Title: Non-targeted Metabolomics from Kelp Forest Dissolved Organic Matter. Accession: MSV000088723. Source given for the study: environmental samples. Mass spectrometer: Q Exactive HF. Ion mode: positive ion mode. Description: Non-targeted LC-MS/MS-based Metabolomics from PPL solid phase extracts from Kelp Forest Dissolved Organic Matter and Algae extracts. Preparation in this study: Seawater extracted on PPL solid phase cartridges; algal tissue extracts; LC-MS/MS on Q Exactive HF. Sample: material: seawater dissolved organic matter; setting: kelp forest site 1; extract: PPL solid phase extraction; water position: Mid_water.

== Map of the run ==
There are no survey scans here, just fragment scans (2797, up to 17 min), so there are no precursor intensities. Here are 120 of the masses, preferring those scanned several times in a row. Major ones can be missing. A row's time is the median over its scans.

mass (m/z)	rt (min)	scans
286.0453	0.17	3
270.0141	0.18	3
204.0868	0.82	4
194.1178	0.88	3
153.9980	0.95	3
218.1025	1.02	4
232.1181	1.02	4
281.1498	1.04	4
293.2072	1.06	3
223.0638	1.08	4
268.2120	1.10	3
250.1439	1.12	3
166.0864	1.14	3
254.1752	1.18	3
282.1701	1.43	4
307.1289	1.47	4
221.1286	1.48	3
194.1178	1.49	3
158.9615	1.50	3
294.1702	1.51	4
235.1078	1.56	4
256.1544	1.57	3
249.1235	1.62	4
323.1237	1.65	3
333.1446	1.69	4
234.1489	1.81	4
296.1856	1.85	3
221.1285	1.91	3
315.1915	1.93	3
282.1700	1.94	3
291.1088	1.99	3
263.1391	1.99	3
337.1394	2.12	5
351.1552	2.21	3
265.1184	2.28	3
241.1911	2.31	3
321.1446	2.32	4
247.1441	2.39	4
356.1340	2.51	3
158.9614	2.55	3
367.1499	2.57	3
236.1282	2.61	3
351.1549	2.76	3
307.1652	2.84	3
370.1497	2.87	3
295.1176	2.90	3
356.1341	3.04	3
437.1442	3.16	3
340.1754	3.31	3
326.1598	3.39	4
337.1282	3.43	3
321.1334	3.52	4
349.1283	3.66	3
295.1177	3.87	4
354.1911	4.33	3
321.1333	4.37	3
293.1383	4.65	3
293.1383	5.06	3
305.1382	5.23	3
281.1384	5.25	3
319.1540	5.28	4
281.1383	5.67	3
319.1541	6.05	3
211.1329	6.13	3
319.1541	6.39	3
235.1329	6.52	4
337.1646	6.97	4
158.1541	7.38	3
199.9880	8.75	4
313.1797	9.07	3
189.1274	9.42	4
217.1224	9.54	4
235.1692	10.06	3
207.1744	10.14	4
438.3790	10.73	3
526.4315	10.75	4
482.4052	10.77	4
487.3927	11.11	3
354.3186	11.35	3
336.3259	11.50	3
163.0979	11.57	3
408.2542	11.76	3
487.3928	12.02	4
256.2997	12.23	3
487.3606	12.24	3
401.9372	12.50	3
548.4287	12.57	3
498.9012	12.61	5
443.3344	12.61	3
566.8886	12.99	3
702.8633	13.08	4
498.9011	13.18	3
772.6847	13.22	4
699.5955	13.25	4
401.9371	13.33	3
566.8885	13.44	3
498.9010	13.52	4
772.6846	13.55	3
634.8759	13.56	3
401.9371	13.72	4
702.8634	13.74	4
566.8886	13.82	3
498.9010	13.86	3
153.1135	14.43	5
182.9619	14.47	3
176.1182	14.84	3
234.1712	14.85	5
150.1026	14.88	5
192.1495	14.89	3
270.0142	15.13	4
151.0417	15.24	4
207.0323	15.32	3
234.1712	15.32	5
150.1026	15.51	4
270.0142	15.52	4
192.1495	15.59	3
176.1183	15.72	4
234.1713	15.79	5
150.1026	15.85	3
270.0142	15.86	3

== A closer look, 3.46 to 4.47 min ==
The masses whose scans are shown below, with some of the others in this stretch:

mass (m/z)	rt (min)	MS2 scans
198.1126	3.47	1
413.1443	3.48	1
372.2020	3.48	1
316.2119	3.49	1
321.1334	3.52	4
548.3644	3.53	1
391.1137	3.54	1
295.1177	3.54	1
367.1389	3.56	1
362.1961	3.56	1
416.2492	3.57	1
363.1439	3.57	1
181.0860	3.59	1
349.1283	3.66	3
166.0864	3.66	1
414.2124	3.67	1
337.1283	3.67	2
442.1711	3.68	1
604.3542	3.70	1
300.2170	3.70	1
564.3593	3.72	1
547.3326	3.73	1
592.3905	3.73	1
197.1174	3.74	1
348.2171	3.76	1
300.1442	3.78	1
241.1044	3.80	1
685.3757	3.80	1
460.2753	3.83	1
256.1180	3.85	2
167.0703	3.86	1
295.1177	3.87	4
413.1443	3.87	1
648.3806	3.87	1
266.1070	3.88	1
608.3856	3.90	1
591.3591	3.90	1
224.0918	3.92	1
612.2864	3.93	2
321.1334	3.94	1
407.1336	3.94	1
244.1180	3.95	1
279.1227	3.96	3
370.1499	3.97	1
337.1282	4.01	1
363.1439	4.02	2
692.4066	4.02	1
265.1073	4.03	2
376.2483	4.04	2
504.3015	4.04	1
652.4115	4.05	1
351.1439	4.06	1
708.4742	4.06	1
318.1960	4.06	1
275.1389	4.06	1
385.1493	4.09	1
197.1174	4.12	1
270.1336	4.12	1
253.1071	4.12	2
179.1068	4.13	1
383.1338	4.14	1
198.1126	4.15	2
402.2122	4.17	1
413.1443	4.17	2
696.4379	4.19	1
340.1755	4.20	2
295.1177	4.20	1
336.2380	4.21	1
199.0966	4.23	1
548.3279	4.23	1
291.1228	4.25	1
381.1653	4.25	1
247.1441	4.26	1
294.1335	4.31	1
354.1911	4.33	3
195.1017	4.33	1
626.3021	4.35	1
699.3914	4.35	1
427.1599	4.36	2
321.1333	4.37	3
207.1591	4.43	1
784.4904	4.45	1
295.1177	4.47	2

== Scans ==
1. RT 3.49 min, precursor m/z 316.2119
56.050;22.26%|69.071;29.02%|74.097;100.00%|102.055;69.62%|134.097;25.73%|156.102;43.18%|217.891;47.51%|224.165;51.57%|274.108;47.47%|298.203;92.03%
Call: Ion C16H30NO5+, likely [M+H]+ of C16H29NO5; structure open.
Peak formulas, by exact mass: 298.203 = C16H28NO4+ loss of H2O; 224.165 = C13H22NO2+ loss of C3H8O3; 156.102 = C8H14NO2+; 134.097 = C9H12N+; 102.055 = C4H8NO2+; 74.097 = C4H12N+; 69.071 = C5H9+; 56.050 = C3H6N+

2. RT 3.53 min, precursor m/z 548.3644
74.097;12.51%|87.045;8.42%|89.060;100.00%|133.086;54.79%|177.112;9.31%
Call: Ion C24H54NO12+, likely [M+NH4]+ of C24H50O12; structure open. Likely class: Organooxygen compounds.
Structure candidates for C24H50O12 [M+NH4]+, most likely first: 0.13 CCOCCOCCOCCOCCOCCOCCOCCOCCOCCOCCOCCO (in silico); 0.87 not listed
Peak formulas, by exact mass: 177.112 = C8H17O4+; 133.086 = C6H13O3+; 89.060 = C4H9O2+; 87.045 = C4H7O2+

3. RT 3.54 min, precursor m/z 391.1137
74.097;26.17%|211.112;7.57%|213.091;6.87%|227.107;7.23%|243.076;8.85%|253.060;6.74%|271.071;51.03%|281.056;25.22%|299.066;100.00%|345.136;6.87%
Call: By mass alone: 74.097 C4H12N+.

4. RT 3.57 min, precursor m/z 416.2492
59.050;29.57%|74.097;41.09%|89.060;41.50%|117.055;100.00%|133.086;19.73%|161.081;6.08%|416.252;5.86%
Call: The ion is C17H38NO10+. Likely class: Carboxylic acids and derivatives.
Peak formulas, by exact mass: 416.252 = precursor; 161.081 = C7H13O4+; 133.086 = C6H13O3+; 117.055 = C5H9O3+; 89.060 = C4H9O2+; 59.050 = C3H7O+

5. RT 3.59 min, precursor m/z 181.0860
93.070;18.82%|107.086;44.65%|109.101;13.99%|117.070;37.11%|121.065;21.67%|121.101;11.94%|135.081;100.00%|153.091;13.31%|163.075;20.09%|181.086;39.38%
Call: The ion is C10H13O3+.
Peak formulas, by exact mass: 181.086 = precursor; 163.075 = C10H11O2+ loss of H2O; 153.091 = C9H13O2+ loss of CO; 135.081 = C9H11O+ loss of CH2O2; 121.065 = C8H9O+ loss of C2H4O2; 117.070 = C9H9+ loss of CH2O2 + H2O; 109.101 = C8H13+ loss of C2O3; 107.086 = C8H11+ loss of C2H2O3; 93.070 = C7H9+ loss of C3H4O3

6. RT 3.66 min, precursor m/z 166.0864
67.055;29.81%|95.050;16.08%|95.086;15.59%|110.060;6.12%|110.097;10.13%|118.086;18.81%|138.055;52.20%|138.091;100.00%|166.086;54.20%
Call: The ion is C9H12NO2+.
Peak formulas, by exact mass: 166.086 = precursor; 138.091 = C8H12NO+ loss of CO; 138.055 = C7H8NO2+ loss of C2H4; 110.097 = C7H12N+ loss of C2O2; 110.060 = C6H8NO+ loss of C3H4O; 95.086 = C7H11+ loss of C2HNO2; 95.050 = C6H7O+ loss of C3H5NO; 67.055 = C5H7+ loss of C4H5NO2

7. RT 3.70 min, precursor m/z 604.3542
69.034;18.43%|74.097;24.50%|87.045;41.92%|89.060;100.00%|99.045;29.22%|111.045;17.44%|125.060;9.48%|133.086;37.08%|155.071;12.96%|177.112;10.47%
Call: The ion is C26H54NO14+.
Peak formulas, by exact mass: 177.112 = C8H17O4+; 155.071 = C8H11O3+; 133.086 = C6H13O3+; 125.060 = C7H9O2+; 111.045 = C6H7O2+; 99.045 = C5H7O2+; 89.060 = C4H9O2+; 87.045 = C4H7O2+; 69.034 = C4H5O+

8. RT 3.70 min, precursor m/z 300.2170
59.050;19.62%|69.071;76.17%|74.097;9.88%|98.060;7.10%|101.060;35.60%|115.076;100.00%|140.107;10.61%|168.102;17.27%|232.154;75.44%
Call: The ion is C16H30NO4+.
Peak formulas, by exact mass: 232.154 = C11H22NO4+ loss of C5H8; 168.102 = C9H14NO2+; 140.107 = C8H14NO+; 115.076 = C6H11O2+; 101.060 = C5H9O2+; 98.060 = C5H8NO+; 74.097 = C4H12N+; 69.071 = C5H9+; 59.050 = C3H7O+

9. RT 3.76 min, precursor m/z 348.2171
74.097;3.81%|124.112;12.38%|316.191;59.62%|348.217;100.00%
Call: Ion C20H30NO4+, likely [M+H]+ of C20H29NO4; structure open.
Peak formulas, by exact mass: 348.217 = precursor; 316.191 = C19H26NO3+ loss of CH4O; 124.112 = C8H14N+; 74.097 = C4H12N+

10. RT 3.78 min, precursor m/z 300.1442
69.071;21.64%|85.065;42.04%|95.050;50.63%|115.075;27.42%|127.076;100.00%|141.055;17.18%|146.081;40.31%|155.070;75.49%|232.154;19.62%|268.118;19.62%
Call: The ion is C14H22NO6+.
Peak formulas, by exact mass: 268.118 = C13H18NO5+ loss of CH4O; 155.070 = C8H11O3+; 146.081 = C6H12NO3+; 141.055 = C7H9O3+; 127.076 = C7H11O2+; 115.075 = C6H11O2+; 95.050 = C6H7O+; 85.065 = C5H9O+; 69.071 = C5H9+

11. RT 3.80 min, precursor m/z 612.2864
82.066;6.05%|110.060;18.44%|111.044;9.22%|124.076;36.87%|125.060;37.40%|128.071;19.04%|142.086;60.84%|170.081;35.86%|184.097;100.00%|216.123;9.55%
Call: Tentative composition C26H46NO15+. Likely class: Organooxygen compounds.
Peak formulas, by exact mass: 216.123 = C10H18NO4+; 184.097 = C9H14NO3+; 170.081 = C8H12NO3+; 142.086 = C7H12NO2+; 128.071 = C6H10NO2+; 125.060 = C7H9O2+; 124.076 = C7H10NO+; 111.044 = C6H7O2+; 110.060 = C6H8NO+; 82.066 = C5H8N+

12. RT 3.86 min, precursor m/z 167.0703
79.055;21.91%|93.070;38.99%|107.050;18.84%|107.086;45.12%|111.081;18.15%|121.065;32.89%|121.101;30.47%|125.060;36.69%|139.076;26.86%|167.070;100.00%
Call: The ion is C9H11O3+.
Peak formulas, by exact mass: 167.070 = precursor; 139.076 = C8H11O2+ loss of CO; 125.060 = C7H9O2+ loss of C2H2O; 121.065 = C8H9O+ loss of CH2O2; 111.081 = C7H11O+ loss of C2O2; 107.050 = C7H7O+ loss of C2H4O2; 93.070 = C7H9+ loss of C2H2O3; 79.055 = C6H7+ loss of C3H4O3

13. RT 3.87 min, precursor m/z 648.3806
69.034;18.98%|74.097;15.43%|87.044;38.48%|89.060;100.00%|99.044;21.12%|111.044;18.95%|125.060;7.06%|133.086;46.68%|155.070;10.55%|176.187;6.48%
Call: Ion C28H58NO15+, likely [M+NH4]+ of C28H54O15; structure open.
Structure candidates for C28H54O15 [M+NH4]+, most likely first: 0.14 OCCOCCOCCOCCOCCOCCOC1COC2C(OCCOCCOCCOCCOCCO)COC12 (in silico); 0.86 not listed
Peak formulas, by exact mass: 155.070 = C8H11O3+; 133.086 = C6H13O3+; 125.060 = C7H9O2+; 111.044 = C6H7O2+; 99.044 = C5H7O2+; 89.060 = C4H9O2+; 87.044 = C4H7O2+; 69.034 = C4H5O+

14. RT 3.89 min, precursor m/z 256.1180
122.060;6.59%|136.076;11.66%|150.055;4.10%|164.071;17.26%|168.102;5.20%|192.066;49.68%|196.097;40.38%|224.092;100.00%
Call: Ion C12H18NO5+, likely [M+H]+ of C12H17NO5; structure open.
Structure candidates for C12H17NO5 [M+H]+, most likely first: 0.08 COC(=O)CCC1(C)C=C(CC(=O)OC)NC1=O; 0.06 COC(=O)C=C1CNC(=O)C1(C)CCC(=O)OC; 0.04 COC(=O)CCC1C(=O)NC2(C)OC(=O)CC12C; 0.82 not listed
Peak formulas, by exact mass: 224.092 = C11H14NO4+ loss of CH4O; 196.097 = C10H14NO3+ loss of C2H4O2; 192.066 = C10H10NO3+; 168.102 = C9H14NO2+ loss of C3H4O3; 164.071 = C9H10NO2+ loss of C3H8O3; 150.055 = C8H8NO2+; 136.076 = C8H10NO+; 122.060 = C7H8NO+

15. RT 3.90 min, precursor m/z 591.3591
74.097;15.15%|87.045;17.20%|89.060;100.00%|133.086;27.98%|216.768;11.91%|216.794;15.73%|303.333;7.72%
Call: HO-PEG13-OH, OCCOCCOCCOCCOCCOCCOCCOCCOCCOCCOCCOCCOCCO; C26H54O14, [M+H]+. No standard was run. Likely class: Organooxygen compounds.
Structure candidates for C26H54O14 [M+H]+, most likely first: 0.93 HO-PEG13-OH, OCCOCCOCCOCCOCCOCCOCCOCCOCCOCCOCCOCCOCCO; 0.07 not listed
Peak formulas, by exact mass: 133.086 = C6H13O3+ from *CCOCCOCCO; 89.060 = C4H9O2+ from *CCOCCO; 87.045 = C4H7O2+

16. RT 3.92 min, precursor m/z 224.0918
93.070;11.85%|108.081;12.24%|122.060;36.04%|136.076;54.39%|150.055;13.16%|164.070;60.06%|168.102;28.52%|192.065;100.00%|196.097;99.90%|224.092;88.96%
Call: The ion is C11H14NO4+.
Peak formulas, by exact mass: 224.092 = precursor; 196.097 = C10H14NO3+ loss of CO; 192.065 = C10H10NO3+ loss of CH4O; 168.102 = C9H14NO2+ loss of C2O2; 164.070 = C9H10NO2+ loss of C2H4O2; 150.055 = C8H8NO2+ loss of C3H6O2; 136.076 = C8H10NO+ loss of C3H4O3; 122.060 = C7H8NO+; 108.081 = C7H10N+; 93.070 = C7H9+

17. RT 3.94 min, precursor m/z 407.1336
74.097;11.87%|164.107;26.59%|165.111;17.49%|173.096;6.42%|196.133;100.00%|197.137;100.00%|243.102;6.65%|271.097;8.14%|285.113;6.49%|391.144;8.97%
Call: By mass alone: 164.107 C10H14NO+, 74.097 C4H12N+.

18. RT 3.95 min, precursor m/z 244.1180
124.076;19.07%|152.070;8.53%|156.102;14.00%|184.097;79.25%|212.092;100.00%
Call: The ion is C11H18NO5+.
Peak formulas, by exact mass: 212.092 = C10H14NO4+ loss of CH4O; 184.097 = C9H14NO3+ loss of C2H4O2; 156.102 = C8H14NO2+ loss of C3H4O3; 152.070 = C8H10NO2+ loss of C3H8O3; 124.076 = C7H10NO+

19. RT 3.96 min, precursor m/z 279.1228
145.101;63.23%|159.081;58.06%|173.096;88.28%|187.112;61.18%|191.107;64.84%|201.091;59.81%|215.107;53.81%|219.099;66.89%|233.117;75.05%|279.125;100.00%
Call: The ion is C15H19O5+.
Peak formulas, by exact mass: 279.125 = precursor; 233.117 = C14H17O3+ loss of CH2O2; 215.107 = C14H15O2+ loss of CH2O2 + H2O; 201.091 = C13H13O2+ loss of C2H6O3; 191.107 = C12H15O2+ loss of C3H4O3; 187.112 = C13H15O+ loss of C2H4O4; 173.096 = C12H13O+; 159.081 = C11H11O+; 145.101 = C11H13+

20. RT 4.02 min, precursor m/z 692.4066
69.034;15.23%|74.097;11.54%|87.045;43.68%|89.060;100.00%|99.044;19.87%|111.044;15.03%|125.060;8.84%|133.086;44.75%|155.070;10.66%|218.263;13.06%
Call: Ion C30H62NO16+, likely [M+NH4]+ of C30H58O16; structure open.
Structure candidates for C30H58O16 [M+NH4]+, most likely first: 0.13 OCCOCCOCCOCCOCCOCCOC1COC2C(OCCOCCOCCOCCOCCOCCO)COC12 (in silico); 0.05 O=C(O)CCCCC(=O)OCCOCCOCCOCCOCCOCCOCCOCCOCCOCCOCCOCCO; 0.03 O=C(CCCCC(=O)OCCOCCOCCOCCOCCOCCO)OCCOCCOCCOCCOCCOCCO (in silico); 0.79 not listed
Peak formulas, by exact mass: 155.070 = C8H11O3+; 133.086 = C6H13O3+; 125.060 = C7H9O2+; 111.044 = C6H7O2+; 99.044 = C5H7O2+; 89.060 = C4H9O2+; 87.045 = C4H7O2+; 69.034 = C4H5O+

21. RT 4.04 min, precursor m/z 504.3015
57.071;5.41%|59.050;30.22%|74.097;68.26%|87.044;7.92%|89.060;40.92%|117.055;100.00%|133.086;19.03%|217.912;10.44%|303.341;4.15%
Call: The ion is C21H46NO12+. Likely class: Carboxylic acids and derivatives.
Peak formulas, by exact mass: 133.086 = C6H13O3+; 117.055 = C5H9O3+; 89.060 = C4H9O2+; 87.044 = C4H7O2+; 59.050 = C3H7O+; 57.071 = C4H9+

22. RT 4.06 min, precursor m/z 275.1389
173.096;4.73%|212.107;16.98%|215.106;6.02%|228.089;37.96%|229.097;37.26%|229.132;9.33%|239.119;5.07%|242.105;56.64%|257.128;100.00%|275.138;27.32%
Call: Ion C15H19N2O3+, likely [M+H]+ of C15H18N2O3; structure open.
Peak formulas, by exact mass: 275.138 = precursor; 257.128 = C15H17N2O2+ loss of H2O; 242.105 = C14H14N2O2+•; 239.119 = C15H15N2O+ loss of 2 H2O; 229.097 = C13H13N2O2+ loss of C2H6O; 212.107 = C14H14NO+ loss of CH5NO2; 173.096 = C12H13O+

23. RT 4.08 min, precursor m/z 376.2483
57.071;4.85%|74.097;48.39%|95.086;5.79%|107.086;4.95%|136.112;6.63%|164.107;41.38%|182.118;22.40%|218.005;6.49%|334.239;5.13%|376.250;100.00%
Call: The ion is C22H34NO4+.
Peak formulas, by exact mass: 376.250 = precursor; 334.239 = C20H32NO3+ loss of C2H2O; 182.118 = C10H16NO2+; 164.107 = C10H14NO+; 136.112 = C9H14N+; 107.086 = C8H11+; 95.086 = C7H11+; 74.097 = C4H12N+; 57.071 = C4H9+

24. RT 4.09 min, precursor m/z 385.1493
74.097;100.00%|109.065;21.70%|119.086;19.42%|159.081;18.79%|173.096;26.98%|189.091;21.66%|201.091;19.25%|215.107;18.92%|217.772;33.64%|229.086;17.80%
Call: Tentative composition C18H25O9+.
Peak formulas, by exact mass: 215.107 = C14H15O2+; 201.091 = C13H13O2+; 189.091 = C12H13O2+; 173.096 = C12H13O+; 159.081 = C11H11O+; 119.086 = C9H11+; 109.065 = C7H9O+

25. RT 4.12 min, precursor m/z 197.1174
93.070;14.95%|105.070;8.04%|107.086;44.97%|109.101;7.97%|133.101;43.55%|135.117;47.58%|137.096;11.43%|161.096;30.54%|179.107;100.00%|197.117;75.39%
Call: Level 2: Loliolide | C11H16O3 | [M+H]+ | CC1(C)CC(O)CC2(C)OC(=O)C=C12 Regioisomers cannot be ruled out by MS2. Belongs to Organoheterocyclic compounds / Benzofurans.
Peak formulas, by exact mass: 197.117 = precursor; 179.107 = C11H15O2+ loss of H2O; 161.096 = C11H13O+ loss of 2 H2O; 137.096 = C9H13O+ loss of C2H4O2; 135.117 = C10H15+ loss of CH2O3; 133.101 = C10H13+ loss of CH2O2 + H2O; 109.101 = C8H13+ loss of C3H4O3; 107.086 = C8H11+ loss of C3H6O3; 105.070 = C8H9+ loss of C3H8O3; 93.070 = C7H9+

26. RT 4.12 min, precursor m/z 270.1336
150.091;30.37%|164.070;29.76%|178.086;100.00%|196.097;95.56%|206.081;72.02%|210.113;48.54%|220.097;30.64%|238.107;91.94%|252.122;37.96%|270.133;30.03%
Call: The ion is C13H20NO5+.
Peak formulas, by exact mass: 270.133 = precursor; 238.107 = C12H16NO4+ loss of CH4O; 220.097 = C12H14NO3+; 210.113 = C11H16NO3+ loss of C2H4O2; 206.081 = C11H12NO3+; 196.097 = C10H14NO3+ loss of C3H6O2; 178.086 = C10H12NO2+ loss of C3H8O3; 150.091 = C9H12NO+

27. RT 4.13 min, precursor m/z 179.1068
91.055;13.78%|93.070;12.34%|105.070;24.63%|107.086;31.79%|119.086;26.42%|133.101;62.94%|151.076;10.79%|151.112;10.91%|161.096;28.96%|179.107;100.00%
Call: Comes out with scan 25, and together they fit one molecule, C11H16O3, as [M+H]+ there and [M+H-H2O]+ here. So this ion is probably C11H15O2+.
Peak formulas, by exact mass: 179.107 = precursor; 161.096 = C11H13O+ loss of H2O; 151.112 = C10H15O+ loss of CO; 151.076 = C9H11O2+ loss of C2H4; 133.101 = C10H13+ loss of CH2O2; 119.086 = C9H11+ loss of C2H4O2; 107.086 = C8H11+ loss of C3H4O2; 105.070 = C8H9+ loss of C3H6O2; 93.070 = C7H9+ loss of C4H6O2; 91.055 = C7H7+ loss of C4H8O2

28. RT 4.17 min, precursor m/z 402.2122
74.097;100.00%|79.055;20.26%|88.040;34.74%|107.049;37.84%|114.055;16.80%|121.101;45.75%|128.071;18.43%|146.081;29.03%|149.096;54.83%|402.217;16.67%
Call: The ion is C19H32NO8+.
Peak formulas, by exact mass: 402.217 = precursor; 149.096 = C10H13O+; 146.081 = C6H12NO3+; 128.071 = C6H10NO2+; 121.101 = C9H13+; 114.055 = C5H8NO2+; 107.049 = C7H7O+; 88.040 = C3H6NO2+; 79.055 = C6H7+; 74.097 = C4H12N+

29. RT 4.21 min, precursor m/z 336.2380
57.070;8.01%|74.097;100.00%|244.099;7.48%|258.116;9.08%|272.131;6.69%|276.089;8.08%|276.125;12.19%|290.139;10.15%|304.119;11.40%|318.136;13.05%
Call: By mass alone: 74.097 C4H12N+, 57.070 C4H9+.

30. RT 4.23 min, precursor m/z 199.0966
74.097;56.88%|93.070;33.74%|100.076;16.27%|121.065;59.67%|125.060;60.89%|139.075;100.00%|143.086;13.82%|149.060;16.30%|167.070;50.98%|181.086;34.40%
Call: Ion C10H15O4+, likely [M+H]+ of C10H14O4; structure open.
Peak formulas, by exact mass: 181.086 = C10H13O3+ loss of H2O; 167.070 = C9H11O3+ loss of CH4O; 149.060 = C9H9O2+; 139.075 = C8H11O2+ loss of C2H4O2; 125.060 = C7H9O2+ loss of C3H6O2; 121.065 = C8H9O+ loss of C2H6O3; 93.070 = C7H9+

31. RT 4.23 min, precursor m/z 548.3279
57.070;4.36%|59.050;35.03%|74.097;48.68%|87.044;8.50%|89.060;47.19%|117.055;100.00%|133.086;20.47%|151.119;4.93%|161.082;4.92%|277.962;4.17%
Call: The ion is C23H50NO13+.
Peak formulas, by exact mass: 161.082 = C7H13O4+; 133.086 = C6H13O3+; 117.055 = C5H9O3+; 89.060 = C4H9O2+; 87.044 = C4H7O2+; 59.050 = C3H7O+; 57.070 = C4H9+

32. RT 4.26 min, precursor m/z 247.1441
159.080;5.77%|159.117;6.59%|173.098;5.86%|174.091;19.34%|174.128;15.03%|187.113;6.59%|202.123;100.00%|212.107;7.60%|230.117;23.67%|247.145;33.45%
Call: The ion is C14H19N2O2+.
Peak formulas, by exact mass: 247.145 = precursor; 230.117 = C14H16NO2+ loss of NH3; 212.107 = C14H14NO+ loss of H2O + NH3; 202.123 = C13H16NO+ loss of CH3NO; 187.113 = C13H15O+ loss of CH4N2O; 174.128 = C12H16N+ loss of C2H3NO2; 174.091 = C11H12NO+ loss of C3H7NO; 159.117 = C12H15+ loss of C2H4N2O2; 159.080 = C11H11O+ loss of C3H8N2O

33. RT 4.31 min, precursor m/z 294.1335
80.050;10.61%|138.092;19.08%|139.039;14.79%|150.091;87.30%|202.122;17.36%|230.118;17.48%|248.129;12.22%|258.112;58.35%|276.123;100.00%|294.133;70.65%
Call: Ion C15H20NO5+, likely [M+H]+ of C15H19NO5; structure open.
Peak formulas, by exact mass: 294.133 = precursor; 276.123 = C15H18NO4+ loss of H2O; 258.112 = C15H16NO3+ loss of 2 H2O; 248.129 = C14H18NO3+ loss of CH2O2; 230.118 = C14H16NO2+ loss of CH2O2 + H2O; 150.091 = C9H12NO+; 139.039 = C7H7O3+; 138.092 = C8H12NO+; 80.050 = C5H6N+

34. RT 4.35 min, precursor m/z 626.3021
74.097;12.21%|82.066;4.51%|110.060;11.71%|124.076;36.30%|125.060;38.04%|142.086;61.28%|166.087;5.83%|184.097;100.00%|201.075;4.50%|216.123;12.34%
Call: Ranked ion formulas (unconfirmed): C27H48NO15+ 0.84. Assuming C27H48NO15+: fragments: 216.123 C10H18NO4+, 184.097 C9H14NO3+, 166.087 C9H12NO2+, 125.060 C7H9O2+.

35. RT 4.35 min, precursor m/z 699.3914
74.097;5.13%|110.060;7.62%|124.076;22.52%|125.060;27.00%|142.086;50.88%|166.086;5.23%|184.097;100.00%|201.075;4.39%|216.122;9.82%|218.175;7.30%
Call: Ranked ion formulas (unconfirmed): C41H52FN4O5+ 0.51. The first would be C41H51FN4O5 as [M+H]+. Assuming C41H52FN4O5+: peaks explained: 218.175 C11H24NO3+, 184.097 C9H14NO3+, 166.086 C9H12NO2+, 142.086 C7H12NO2+, 125.060 C7H9O2+, 124.076 C7H10NO+, 110.060 C6H8NO+, 74.097 C4H12N+.

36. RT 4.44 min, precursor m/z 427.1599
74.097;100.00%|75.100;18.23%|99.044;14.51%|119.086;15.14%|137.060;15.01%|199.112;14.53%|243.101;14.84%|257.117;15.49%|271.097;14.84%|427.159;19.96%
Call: By mass alone: 137.060 C8H9O2+, 119.086 C9H11+, 99.044 C5H7O2+, 74.097 C4H12N+.

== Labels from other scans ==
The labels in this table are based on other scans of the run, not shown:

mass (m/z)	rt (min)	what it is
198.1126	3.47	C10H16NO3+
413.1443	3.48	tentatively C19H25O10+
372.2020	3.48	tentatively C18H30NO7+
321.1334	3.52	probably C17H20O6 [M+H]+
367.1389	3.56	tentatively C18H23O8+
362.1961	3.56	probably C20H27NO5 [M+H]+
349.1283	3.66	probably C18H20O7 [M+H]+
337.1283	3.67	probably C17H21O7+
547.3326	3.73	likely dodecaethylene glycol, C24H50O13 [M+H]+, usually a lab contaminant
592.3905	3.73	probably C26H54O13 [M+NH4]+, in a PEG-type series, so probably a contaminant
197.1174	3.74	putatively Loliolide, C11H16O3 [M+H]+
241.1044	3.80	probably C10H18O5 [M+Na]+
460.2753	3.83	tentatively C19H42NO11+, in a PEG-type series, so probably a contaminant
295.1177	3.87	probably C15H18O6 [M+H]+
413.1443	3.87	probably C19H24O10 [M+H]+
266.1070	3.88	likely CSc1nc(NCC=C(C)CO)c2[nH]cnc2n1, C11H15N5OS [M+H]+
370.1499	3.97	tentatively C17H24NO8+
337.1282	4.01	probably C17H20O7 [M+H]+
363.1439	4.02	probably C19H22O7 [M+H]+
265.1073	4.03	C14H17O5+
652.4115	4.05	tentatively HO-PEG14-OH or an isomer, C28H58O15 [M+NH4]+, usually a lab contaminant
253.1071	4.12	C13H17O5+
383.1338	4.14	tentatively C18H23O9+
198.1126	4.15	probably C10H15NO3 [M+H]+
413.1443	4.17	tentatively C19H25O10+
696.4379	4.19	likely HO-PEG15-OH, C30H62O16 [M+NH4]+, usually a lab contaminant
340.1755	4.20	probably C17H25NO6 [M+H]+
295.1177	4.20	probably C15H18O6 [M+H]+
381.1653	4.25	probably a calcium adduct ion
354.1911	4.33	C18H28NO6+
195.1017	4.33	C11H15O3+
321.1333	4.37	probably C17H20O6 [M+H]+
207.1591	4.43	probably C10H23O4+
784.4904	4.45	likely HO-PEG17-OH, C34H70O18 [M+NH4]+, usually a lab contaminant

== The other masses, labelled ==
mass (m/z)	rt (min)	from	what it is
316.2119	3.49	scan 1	probably C16H29NO5 [M+H]+
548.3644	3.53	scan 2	probably C24H50O12 [M+NH4]+, in a PEG-type series, so probably a contaminant
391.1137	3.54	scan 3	unknown
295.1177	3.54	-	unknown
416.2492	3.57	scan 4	C17H38NO10+, in a PEG-type series, so probably a contaminant
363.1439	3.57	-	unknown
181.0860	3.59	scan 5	C10H13O3+
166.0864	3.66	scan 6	C9H12NO2+
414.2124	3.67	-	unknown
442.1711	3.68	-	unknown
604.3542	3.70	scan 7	C26H54NO14+
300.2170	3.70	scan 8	C16H30NO4+
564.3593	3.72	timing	probably [M+NH4]+ of the molecule that gives 547.3326 (likely dodecaethylene glycol), usually a lab contaminant
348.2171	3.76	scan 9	probably C20H29NO4 [M+H]+
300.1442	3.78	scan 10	C14H22NO6+
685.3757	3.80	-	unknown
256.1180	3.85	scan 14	probably C12H17NO5 [M+H]+
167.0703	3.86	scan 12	C9H11O3+
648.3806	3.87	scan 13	probably C28H54O15 [M+NH4]+
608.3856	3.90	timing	probably [M+NH4]+ of the molecule that gives 591.3591 (HO-PEG13-OH), usually a lab contaminant
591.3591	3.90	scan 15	HO-PEG13-OH, C26H54O14 [M+H]+, usually a lab contaminant
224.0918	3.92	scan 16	C11H14NO4+
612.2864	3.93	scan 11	tentatively C26H46NO15+
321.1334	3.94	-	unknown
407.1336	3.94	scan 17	unknown
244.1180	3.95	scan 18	C11H18NO5+
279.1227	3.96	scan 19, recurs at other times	C15H19O5+ (perhaps background, or a peak's tail)
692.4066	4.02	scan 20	probably C30H58O16 [M+NH4]+
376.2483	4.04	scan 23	C22H34NO4+
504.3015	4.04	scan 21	C21H46NO12+, in a PEG-type series, so probably a contaminant
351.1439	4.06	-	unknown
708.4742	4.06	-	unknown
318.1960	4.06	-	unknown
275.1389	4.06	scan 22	probably C15H18N2O3 [M+H]+
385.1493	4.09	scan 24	tentatively C18H25O9+
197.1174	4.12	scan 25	putatively Loliolide, C11H16O3 [M+H]+
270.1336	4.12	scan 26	C13H20NO5+
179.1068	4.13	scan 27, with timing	probably [M+H-H2O]+ of the molecule that gives 197.1174 (putatively Loliolide)
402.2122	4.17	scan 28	C19H32NO8+
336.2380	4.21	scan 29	unknown
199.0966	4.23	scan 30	probably C10H14O4 [M+H]+
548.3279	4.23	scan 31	C23H50NO13+, in a PEG-type series, so probably a contaminant
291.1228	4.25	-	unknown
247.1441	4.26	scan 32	C14H19N2O2+
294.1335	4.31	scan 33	probably C15H19NO5 [M+H]+
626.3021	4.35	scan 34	unknown
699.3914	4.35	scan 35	unknown
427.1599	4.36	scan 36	unknown
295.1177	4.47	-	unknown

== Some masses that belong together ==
- At 3.73 min, 2 masses probably come from one molecule, likely dodecaethylene glycol (C24H50O13), usually a lab contaminant: 547.3326 [M+H]+ and 564.3593 [M+NH4]+.
- At 3.90 min, 2 masses probably come from one molecule, HO-PEG13-OH (C26H54O14), usually a lab contaminant: 591.3591 [M+H]+ and 608.3856 [M+NH4]+.
- At 4.12 min, 2 masses probably come from one molecule, putatively Loliolide (C11H16O3): 197.1174 [M+H]+ and 179.1068 [M+H-H2O]+.